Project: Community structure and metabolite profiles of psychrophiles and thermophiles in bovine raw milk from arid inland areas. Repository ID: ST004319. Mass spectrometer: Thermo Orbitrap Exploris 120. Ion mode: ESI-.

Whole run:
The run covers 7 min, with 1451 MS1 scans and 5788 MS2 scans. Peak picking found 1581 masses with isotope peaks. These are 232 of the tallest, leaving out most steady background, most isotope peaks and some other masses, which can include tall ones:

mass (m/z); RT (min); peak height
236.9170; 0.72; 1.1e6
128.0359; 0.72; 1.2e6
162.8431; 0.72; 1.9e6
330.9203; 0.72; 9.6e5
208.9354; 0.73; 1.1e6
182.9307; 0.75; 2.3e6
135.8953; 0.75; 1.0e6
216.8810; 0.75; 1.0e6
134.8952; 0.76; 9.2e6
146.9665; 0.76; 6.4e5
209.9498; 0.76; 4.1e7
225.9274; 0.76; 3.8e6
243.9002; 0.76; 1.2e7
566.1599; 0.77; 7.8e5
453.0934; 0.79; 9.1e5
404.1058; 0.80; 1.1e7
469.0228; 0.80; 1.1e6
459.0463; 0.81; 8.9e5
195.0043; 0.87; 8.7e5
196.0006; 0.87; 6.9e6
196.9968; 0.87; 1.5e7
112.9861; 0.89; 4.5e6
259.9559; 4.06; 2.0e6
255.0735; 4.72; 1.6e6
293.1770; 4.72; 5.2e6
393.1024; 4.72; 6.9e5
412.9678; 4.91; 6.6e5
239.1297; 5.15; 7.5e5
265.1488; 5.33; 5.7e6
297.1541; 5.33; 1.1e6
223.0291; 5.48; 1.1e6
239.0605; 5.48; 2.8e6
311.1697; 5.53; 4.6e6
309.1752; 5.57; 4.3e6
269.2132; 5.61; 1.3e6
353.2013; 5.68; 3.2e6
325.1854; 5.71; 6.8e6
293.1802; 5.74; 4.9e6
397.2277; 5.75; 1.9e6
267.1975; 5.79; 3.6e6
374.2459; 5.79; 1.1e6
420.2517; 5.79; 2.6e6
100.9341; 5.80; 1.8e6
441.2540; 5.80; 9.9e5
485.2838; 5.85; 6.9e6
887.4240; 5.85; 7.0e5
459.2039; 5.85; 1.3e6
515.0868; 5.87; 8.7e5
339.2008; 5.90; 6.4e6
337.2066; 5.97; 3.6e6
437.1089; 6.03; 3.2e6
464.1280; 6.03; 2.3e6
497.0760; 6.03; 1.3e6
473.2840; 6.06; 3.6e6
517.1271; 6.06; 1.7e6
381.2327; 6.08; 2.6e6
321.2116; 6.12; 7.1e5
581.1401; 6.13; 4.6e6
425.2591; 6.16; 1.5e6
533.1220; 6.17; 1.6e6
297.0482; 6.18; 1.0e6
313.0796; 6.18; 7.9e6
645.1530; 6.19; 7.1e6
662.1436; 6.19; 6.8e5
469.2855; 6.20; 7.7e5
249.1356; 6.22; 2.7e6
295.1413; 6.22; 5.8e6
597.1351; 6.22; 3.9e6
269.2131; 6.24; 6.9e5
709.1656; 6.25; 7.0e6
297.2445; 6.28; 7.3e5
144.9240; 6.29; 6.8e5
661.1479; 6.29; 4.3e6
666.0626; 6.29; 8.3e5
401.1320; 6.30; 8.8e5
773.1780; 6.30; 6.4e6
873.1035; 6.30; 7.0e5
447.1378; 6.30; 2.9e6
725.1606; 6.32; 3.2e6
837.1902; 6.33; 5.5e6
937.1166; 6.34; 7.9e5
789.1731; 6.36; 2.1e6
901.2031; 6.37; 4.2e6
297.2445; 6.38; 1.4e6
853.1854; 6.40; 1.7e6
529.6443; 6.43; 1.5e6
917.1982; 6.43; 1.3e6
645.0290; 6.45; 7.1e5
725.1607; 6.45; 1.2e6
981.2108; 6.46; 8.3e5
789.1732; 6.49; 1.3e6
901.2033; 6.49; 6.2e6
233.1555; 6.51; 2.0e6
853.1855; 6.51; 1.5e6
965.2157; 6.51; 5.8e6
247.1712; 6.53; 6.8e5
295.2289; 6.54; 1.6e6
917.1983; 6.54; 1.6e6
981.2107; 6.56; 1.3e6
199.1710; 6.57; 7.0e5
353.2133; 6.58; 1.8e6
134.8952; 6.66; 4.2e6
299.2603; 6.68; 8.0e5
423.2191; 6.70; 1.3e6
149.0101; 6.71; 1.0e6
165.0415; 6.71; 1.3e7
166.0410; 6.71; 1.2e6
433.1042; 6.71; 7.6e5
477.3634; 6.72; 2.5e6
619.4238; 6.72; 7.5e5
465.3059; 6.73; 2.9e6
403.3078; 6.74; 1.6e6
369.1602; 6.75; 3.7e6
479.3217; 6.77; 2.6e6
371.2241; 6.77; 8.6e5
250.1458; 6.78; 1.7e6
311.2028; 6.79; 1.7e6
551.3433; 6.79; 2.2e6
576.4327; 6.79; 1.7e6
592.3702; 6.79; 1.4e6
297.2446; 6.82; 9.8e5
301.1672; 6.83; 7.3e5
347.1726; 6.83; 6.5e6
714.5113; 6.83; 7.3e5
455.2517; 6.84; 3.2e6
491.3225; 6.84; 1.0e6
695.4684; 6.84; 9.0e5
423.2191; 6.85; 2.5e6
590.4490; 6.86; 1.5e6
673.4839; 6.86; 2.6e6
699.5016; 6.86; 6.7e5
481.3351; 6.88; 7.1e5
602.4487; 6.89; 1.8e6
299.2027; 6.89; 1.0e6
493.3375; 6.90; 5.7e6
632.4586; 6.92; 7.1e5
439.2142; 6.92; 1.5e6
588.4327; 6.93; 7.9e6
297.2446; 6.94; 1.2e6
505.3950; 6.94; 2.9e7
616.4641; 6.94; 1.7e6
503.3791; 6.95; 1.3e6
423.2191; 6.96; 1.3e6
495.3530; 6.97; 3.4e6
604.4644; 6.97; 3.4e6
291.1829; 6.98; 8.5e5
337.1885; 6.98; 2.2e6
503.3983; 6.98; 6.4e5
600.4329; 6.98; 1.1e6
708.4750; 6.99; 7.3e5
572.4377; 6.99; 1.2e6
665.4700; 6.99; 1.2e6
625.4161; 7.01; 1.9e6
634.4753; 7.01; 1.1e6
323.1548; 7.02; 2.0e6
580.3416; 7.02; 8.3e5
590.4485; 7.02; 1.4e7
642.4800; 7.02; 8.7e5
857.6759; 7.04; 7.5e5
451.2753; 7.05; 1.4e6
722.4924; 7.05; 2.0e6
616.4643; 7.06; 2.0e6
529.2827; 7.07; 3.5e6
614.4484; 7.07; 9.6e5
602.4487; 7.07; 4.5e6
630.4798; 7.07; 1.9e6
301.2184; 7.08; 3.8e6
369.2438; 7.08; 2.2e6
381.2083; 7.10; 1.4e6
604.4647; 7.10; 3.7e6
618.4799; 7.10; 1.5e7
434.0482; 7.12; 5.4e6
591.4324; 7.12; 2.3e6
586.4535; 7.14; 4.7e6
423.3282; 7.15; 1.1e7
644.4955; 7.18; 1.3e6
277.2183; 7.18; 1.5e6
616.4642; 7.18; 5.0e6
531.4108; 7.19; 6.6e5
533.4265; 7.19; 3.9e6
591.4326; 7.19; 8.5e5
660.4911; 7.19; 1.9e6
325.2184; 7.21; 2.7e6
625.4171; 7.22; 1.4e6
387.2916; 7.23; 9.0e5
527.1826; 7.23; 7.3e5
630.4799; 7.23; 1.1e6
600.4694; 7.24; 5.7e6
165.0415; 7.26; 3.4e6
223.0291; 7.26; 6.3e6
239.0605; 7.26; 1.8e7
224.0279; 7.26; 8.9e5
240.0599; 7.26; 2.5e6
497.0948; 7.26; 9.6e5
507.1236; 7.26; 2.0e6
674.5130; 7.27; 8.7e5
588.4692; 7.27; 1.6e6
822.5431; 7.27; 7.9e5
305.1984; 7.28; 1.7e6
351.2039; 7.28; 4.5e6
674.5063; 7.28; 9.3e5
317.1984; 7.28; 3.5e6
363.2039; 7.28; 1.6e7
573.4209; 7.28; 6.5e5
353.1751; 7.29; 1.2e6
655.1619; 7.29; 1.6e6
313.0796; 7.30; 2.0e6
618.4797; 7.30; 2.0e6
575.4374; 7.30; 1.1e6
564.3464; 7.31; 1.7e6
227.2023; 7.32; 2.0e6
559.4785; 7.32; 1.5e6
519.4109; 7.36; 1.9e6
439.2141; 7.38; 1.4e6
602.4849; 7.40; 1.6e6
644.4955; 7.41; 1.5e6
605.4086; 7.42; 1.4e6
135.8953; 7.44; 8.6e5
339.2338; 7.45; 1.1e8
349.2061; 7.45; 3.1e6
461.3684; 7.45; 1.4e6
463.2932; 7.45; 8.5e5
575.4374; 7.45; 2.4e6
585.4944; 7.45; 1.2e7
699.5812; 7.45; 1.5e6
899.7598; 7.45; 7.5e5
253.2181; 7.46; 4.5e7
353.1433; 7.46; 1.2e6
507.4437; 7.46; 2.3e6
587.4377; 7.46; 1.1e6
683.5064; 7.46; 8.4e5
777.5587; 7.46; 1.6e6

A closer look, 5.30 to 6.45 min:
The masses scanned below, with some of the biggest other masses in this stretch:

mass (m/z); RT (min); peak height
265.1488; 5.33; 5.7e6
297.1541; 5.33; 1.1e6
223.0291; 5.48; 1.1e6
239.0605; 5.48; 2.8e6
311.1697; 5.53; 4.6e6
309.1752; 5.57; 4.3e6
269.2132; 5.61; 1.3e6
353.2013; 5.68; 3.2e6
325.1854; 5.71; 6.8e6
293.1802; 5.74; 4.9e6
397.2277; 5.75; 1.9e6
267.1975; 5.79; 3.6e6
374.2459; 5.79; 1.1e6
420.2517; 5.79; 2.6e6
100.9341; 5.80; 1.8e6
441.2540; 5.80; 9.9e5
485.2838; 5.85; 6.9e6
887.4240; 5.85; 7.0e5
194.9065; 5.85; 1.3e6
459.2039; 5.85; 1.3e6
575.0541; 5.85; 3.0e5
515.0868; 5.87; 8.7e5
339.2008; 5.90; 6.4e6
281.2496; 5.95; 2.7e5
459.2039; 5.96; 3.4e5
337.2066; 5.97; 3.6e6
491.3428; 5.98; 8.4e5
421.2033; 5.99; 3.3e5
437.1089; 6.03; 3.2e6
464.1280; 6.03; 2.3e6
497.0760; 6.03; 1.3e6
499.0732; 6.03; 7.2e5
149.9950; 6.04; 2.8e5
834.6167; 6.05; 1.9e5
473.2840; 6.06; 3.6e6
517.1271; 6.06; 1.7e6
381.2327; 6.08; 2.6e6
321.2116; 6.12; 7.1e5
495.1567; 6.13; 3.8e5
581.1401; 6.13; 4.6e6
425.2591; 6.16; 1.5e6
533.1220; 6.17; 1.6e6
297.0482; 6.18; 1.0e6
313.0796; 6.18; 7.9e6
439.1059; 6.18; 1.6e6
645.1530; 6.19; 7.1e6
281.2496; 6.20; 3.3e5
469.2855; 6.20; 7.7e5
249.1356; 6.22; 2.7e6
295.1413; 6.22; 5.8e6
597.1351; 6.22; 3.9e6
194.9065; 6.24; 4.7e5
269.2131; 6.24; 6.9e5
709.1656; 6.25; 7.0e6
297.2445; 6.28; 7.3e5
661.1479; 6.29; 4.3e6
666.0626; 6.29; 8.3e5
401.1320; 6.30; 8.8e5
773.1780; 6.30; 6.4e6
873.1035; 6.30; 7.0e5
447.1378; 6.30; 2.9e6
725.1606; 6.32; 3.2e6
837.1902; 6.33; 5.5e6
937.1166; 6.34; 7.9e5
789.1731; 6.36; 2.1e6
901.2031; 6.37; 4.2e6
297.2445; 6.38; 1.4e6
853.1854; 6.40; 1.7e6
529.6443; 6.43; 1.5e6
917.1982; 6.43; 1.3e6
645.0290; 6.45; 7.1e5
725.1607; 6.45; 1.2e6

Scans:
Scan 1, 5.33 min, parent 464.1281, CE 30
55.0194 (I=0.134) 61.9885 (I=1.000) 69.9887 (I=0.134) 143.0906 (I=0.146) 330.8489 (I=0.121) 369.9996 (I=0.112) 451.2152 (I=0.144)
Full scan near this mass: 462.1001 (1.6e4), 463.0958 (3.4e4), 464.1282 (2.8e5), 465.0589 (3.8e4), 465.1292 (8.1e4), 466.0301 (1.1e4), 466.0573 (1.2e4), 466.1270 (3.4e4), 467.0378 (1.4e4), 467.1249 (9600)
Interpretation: Formula candidates: C15H30NO11S2- 0.29. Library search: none.

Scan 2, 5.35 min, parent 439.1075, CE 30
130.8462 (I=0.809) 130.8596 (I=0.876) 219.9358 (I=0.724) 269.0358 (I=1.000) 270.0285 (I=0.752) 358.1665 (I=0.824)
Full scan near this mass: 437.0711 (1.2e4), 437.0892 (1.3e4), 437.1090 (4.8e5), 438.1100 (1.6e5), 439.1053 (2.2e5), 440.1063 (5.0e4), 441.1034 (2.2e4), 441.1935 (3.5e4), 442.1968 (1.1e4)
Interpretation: Tentative composition C23H20ClN2O5-. Some main peaks are unassigned, so the spectrum may be mixed.

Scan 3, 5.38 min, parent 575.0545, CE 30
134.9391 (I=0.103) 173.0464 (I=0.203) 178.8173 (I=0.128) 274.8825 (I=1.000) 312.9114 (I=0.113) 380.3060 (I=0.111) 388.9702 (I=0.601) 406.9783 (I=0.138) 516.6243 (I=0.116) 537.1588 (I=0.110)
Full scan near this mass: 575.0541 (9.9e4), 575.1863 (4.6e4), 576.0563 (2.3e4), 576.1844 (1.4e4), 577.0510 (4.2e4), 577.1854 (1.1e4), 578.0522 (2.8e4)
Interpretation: Reads as inorganic or metal-containing ion. Confidence 0.80.

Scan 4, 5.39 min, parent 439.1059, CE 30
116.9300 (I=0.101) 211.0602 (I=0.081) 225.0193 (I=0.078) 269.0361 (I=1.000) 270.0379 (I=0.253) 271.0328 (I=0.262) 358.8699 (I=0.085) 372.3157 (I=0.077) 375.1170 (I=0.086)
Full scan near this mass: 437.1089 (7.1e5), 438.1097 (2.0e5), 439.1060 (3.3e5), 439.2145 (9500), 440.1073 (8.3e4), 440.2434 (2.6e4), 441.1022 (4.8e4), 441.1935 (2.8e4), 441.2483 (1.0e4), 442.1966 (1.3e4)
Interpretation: Tentative composition C23H20ClN2O5-. A better scan would help confirm this.

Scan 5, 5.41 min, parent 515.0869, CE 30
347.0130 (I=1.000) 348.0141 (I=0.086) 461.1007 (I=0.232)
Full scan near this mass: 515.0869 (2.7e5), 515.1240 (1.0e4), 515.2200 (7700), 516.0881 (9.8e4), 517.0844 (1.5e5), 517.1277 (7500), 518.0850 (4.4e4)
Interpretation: Formula candidates: C24H20ClN2O9- 0.11. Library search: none.

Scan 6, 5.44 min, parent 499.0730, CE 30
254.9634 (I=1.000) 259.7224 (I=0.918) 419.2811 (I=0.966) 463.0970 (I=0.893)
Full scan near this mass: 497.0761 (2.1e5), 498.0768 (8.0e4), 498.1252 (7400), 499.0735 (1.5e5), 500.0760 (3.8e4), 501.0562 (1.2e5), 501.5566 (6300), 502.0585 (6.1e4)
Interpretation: Tentative composition C26H21Cl2O6-. Confidence 0.54.
Fragment ions: 463.0970 C26H20ClO6- loss of HCl; 254.9634 C11H5Cl2O3-

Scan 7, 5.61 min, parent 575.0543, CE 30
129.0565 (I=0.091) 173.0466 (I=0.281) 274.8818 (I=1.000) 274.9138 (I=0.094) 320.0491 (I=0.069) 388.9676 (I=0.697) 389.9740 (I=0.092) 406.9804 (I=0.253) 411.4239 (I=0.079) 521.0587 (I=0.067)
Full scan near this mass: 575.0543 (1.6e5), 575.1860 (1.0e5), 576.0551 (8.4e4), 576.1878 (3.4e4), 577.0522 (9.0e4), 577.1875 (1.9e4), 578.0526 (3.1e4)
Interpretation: Reads as inorganic or metal-containing ion. Confidence 0.80.

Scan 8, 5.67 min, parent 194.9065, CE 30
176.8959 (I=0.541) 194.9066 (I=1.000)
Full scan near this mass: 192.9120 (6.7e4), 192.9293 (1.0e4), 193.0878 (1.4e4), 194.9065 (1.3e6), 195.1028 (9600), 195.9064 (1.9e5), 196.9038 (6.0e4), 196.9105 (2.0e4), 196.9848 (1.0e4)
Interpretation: Reads as inorganic or metal-containing ion. Confidence 0.80.

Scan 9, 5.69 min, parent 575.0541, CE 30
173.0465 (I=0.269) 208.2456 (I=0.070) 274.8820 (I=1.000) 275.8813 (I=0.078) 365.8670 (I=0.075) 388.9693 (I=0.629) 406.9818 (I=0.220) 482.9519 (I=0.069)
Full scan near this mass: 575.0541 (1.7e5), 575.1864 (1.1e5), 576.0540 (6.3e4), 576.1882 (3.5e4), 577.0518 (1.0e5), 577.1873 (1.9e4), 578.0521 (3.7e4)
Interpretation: Reads as inorganic or metal-containing ion. Confidence 0.80.

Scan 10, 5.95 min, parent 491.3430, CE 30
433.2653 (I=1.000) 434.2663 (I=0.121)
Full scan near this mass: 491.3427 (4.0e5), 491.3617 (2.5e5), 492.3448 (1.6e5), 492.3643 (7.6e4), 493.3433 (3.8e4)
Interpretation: Formula candidates: C26H51O6S- 0.11. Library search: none.

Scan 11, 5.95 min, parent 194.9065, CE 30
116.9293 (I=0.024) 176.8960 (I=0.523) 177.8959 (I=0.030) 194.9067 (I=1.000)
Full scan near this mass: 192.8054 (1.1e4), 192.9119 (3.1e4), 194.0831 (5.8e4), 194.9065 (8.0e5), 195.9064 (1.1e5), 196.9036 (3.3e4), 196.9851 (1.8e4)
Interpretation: Reads as inorganic or metal-containing ion. Confidence 0.80.

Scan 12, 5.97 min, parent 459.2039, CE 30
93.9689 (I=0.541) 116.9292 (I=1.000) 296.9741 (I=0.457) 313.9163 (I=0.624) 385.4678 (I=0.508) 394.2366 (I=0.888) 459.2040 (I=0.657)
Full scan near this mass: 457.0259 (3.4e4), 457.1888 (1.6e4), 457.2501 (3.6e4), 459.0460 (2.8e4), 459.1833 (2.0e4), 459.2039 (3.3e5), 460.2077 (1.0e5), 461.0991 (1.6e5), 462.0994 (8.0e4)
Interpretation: The ion is C25H31O8-. A better scan would help confirm this. Some main peaks are unassigned, so the spectrum may be mixed.

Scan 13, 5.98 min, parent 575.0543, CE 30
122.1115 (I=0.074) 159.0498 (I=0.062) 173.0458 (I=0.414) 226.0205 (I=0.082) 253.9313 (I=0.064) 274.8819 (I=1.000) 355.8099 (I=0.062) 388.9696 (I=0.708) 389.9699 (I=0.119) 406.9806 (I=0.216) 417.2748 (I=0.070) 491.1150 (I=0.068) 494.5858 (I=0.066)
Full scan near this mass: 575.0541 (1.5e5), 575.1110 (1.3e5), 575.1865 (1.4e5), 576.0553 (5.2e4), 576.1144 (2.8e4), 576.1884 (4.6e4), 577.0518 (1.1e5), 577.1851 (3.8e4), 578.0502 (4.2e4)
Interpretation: Reads as inorganic or metal-containing ion. Confidence 0.80. The spectrum may be mixed.

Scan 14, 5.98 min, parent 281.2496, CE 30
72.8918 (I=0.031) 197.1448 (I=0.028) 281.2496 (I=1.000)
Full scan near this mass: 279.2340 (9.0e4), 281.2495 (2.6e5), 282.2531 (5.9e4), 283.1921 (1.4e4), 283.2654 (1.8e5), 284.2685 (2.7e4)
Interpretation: The ion is C18H33O2-. A better scan would help confirm this.

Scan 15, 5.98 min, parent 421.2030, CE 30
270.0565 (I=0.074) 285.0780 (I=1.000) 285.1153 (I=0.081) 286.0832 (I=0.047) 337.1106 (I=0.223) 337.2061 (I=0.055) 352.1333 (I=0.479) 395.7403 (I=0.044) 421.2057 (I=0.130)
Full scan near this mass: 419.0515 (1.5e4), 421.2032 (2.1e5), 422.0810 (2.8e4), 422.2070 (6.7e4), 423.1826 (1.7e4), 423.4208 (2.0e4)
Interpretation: Tentative composition C26H29O5-. Confidence 0.74.
Fragment ions: 421.2057 precursor; 352.1333 C21H20O5-•; 337.1106 C20H17O5- loss of C6H12; 285.1153 C17H17O4-; 285.0780 C16H13O5-

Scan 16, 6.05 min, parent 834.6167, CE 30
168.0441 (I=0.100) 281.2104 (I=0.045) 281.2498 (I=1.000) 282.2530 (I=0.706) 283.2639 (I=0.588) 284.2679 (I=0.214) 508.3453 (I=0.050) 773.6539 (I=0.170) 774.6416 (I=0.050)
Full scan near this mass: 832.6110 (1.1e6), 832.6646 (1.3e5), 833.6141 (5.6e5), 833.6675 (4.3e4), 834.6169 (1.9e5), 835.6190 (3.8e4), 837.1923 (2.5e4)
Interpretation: Probably PC 36:1, C44H86NO8P, as [M+HCOO]-. What was isolated is the M+2 isotope of that ion. Confidence 0.87.

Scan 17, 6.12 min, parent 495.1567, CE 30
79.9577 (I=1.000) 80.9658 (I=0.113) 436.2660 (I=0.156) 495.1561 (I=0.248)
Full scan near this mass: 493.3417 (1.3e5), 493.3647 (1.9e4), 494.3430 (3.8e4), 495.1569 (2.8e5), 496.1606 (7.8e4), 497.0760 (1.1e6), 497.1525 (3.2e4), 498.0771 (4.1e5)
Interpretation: Formula candidates: C21H27N4O8S- 0.16. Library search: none.

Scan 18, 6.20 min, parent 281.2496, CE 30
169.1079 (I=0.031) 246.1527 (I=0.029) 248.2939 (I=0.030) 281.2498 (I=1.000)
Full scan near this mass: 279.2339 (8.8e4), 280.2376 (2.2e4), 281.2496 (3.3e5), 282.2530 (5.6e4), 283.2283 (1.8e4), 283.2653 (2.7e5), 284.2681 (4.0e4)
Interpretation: The ion is C18H33O2-. Possibly formed in the source.

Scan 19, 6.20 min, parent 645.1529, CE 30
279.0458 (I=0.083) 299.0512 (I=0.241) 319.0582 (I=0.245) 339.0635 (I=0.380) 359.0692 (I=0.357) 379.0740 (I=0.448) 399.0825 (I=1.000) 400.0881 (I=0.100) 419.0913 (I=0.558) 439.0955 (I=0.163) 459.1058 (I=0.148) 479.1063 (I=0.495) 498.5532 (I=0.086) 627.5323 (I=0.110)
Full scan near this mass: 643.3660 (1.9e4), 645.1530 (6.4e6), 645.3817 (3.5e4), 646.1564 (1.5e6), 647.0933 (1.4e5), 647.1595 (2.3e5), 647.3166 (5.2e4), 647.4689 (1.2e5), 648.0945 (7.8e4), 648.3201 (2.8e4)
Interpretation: Formula candidates: C34H30O11P- 0.09. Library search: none.

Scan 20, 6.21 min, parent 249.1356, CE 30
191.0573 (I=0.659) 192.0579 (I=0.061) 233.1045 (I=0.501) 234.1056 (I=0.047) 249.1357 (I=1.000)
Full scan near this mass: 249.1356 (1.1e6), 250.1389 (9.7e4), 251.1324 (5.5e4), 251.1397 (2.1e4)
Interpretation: Tentative composition C11H21O6-. This ion alone may not settle the call. Confidence 0.68.
Fragment ions: 249.1357 precursor; 233.1045 C10H17O6- loss of CH4; 191.0573 C7H11O6- loss of C4H10

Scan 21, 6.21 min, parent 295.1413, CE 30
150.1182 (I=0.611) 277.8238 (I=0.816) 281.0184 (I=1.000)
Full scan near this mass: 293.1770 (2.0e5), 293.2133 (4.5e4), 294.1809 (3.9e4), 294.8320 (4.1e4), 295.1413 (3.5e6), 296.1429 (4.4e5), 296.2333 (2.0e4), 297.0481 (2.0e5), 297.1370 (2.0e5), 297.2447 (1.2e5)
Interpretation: Tentative composition C12H23O8-. A better scan would help confirm this. Some main peaks are unassigned, so the spectrum may be mixed.

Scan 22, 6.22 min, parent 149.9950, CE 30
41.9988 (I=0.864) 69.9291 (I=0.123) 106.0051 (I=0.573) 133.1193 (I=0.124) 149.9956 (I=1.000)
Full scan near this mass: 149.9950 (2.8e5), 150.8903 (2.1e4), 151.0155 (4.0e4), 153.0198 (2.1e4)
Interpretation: Tentative composition C5N3O3-.

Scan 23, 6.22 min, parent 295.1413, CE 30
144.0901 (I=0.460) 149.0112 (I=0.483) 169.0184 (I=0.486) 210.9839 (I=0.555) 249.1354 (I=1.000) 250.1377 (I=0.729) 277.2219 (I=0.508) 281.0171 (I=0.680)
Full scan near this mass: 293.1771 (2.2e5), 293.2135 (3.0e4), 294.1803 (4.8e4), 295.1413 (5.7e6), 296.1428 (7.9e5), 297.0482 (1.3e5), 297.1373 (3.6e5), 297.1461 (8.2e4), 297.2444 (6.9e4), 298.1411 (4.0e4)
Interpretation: Tentative composition C12H23O8-. A better scan would help confirm this. Some main peaks are unassigned, so the spectrum may be mixed.

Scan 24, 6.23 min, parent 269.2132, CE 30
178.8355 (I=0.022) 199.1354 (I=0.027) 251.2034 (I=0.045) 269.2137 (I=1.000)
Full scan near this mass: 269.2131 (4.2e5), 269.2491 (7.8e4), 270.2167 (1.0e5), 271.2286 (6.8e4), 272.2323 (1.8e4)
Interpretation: The ion is C16H29O3-. Confidence 0.97.
Fragment ions: 269.2137 precursor; 251.2034 C16H27O2- loss of H2O; 199.1354 C11H19O3- loss of C5H10

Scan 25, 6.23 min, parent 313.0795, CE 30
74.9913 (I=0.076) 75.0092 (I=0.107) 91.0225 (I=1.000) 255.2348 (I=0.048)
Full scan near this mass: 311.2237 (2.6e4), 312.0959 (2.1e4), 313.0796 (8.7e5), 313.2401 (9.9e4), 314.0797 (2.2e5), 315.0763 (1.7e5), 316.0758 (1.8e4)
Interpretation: Formula candidates: C11H21O6S2- 0.79. Top candidate: [M-H]- of C11H22O6S2. If C11H21O6S2-: fragment formulas: 91.0225 C3H7OS-, 75.0092 C2H3O3-, 74.9913 C2H3OS-. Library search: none.

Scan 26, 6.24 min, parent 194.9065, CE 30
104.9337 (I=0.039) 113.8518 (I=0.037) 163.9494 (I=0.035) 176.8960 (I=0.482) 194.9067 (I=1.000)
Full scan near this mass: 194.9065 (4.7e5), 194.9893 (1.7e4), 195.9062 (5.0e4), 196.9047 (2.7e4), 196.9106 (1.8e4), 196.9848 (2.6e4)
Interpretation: Reads as inorganic or metal-containing ion. Confidence 0.65.

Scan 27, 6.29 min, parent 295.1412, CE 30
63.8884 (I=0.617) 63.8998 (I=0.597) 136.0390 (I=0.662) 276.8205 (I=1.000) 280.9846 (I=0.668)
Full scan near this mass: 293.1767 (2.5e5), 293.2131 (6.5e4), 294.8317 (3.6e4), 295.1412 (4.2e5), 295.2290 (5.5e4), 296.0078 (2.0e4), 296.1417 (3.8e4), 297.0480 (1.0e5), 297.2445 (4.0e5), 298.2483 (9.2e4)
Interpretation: Tentative composition C12H23O8-. A better scan would help confirm this.

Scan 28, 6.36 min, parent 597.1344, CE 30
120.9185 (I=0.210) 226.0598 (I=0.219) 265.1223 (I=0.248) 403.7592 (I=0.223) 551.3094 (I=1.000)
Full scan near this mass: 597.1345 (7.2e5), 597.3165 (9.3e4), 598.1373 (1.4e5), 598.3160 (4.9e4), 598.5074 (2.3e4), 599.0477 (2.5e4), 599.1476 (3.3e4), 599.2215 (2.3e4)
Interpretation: Tentative composition C34H26ClO8-. This ion alone may not settle the call. Some main peaks are unassigned, so the spectrum may be mixed.

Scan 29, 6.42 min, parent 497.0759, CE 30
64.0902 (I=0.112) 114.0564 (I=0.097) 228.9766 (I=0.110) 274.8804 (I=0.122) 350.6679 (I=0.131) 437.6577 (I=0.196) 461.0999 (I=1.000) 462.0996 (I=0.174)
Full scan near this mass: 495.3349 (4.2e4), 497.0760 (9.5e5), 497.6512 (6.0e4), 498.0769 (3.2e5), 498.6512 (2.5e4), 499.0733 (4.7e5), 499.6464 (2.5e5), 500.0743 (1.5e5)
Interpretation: Neutral losses: HCl to 461.0999. Formula: undetermined. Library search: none.

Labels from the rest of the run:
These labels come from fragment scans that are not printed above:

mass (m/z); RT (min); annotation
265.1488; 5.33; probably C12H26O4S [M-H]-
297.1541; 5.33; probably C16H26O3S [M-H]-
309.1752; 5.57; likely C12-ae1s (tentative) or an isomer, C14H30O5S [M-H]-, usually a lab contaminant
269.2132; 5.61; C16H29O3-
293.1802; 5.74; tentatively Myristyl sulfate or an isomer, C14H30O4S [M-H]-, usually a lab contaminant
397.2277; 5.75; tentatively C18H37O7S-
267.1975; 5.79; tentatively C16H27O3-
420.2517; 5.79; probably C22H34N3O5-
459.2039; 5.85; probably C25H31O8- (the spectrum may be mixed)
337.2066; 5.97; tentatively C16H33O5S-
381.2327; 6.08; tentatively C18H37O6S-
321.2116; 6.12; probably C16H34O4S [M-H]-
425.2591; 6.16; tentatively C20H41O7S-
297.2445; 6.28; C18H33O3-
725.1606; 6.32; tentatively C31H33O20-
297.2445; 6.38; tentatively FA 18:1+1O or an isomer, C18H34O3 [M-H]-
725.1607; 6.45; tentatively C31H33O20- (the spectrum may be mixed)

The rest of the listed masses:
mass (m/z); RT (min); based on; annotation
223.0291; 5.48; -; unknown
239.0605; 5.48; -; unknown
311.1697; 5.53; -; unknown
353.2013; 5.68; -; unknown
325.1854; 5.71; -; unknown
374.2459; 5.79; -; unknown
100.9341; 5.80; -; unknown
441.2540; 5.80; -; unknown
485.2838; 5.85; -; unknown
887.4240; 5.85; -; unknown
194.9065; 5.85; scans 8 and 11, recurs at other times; probably an inorganic or metal-containing ion (perhaps background, or a peak's tail)
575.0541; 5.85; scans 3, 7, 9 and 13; probably an inorganic or metal-containing ion
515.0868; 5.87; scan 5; unknown
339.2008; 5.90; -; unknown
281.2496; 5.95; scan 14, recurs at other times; probably C18H33O2- (perhaps background, or a peak's tail)
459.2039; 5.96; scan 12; probably C25H31O8- (the spectrum may be mixed)
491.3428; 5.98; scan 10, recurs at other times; unknown (perhaps background, or a peak's tail)
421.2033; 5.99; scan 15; tentatively C26H29O5-
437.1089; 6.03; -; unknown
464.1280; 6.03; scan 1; unknown
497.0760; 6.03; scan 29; unknown
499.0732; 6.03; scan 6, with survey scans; probably an isotope peak of 497.0760, and not the ion that its scan alone suggests
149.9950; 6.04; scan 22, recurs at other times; tentatively C5N3O3- (perhaps background, or a peak's tail)
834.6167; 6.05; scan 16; perhaps an isotope peak of C45H87NO10P-
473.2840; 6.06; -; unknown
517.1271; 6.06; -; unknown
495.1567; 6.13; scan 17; unknown
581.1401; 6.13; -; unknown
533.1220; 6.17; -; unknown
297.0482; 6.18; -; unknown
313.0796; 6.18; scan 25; unknown
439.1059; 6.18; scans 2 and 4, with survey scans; probably an isotope peak of 437.1089, and not the ion that its scan alone suggests
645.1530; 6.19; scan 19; unknown
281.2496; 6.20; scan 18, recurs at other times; probably C18H33O2- (perhaps background, or a peak's tail)
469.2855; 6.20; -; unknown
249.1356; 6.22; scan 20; tentatively C11H21O6-
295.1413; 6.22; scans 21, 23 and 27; tentatively C12H23O8- (the spectrum may be mixed)
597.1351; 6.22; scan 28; tentatively C34H26ClO8- (the spectrum may be mixed)
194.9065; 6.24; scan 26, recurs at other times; probably an inorganic or metal-containing ion (perhaps background, or a peak's tail)
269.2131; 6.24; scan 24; C16H29O3-
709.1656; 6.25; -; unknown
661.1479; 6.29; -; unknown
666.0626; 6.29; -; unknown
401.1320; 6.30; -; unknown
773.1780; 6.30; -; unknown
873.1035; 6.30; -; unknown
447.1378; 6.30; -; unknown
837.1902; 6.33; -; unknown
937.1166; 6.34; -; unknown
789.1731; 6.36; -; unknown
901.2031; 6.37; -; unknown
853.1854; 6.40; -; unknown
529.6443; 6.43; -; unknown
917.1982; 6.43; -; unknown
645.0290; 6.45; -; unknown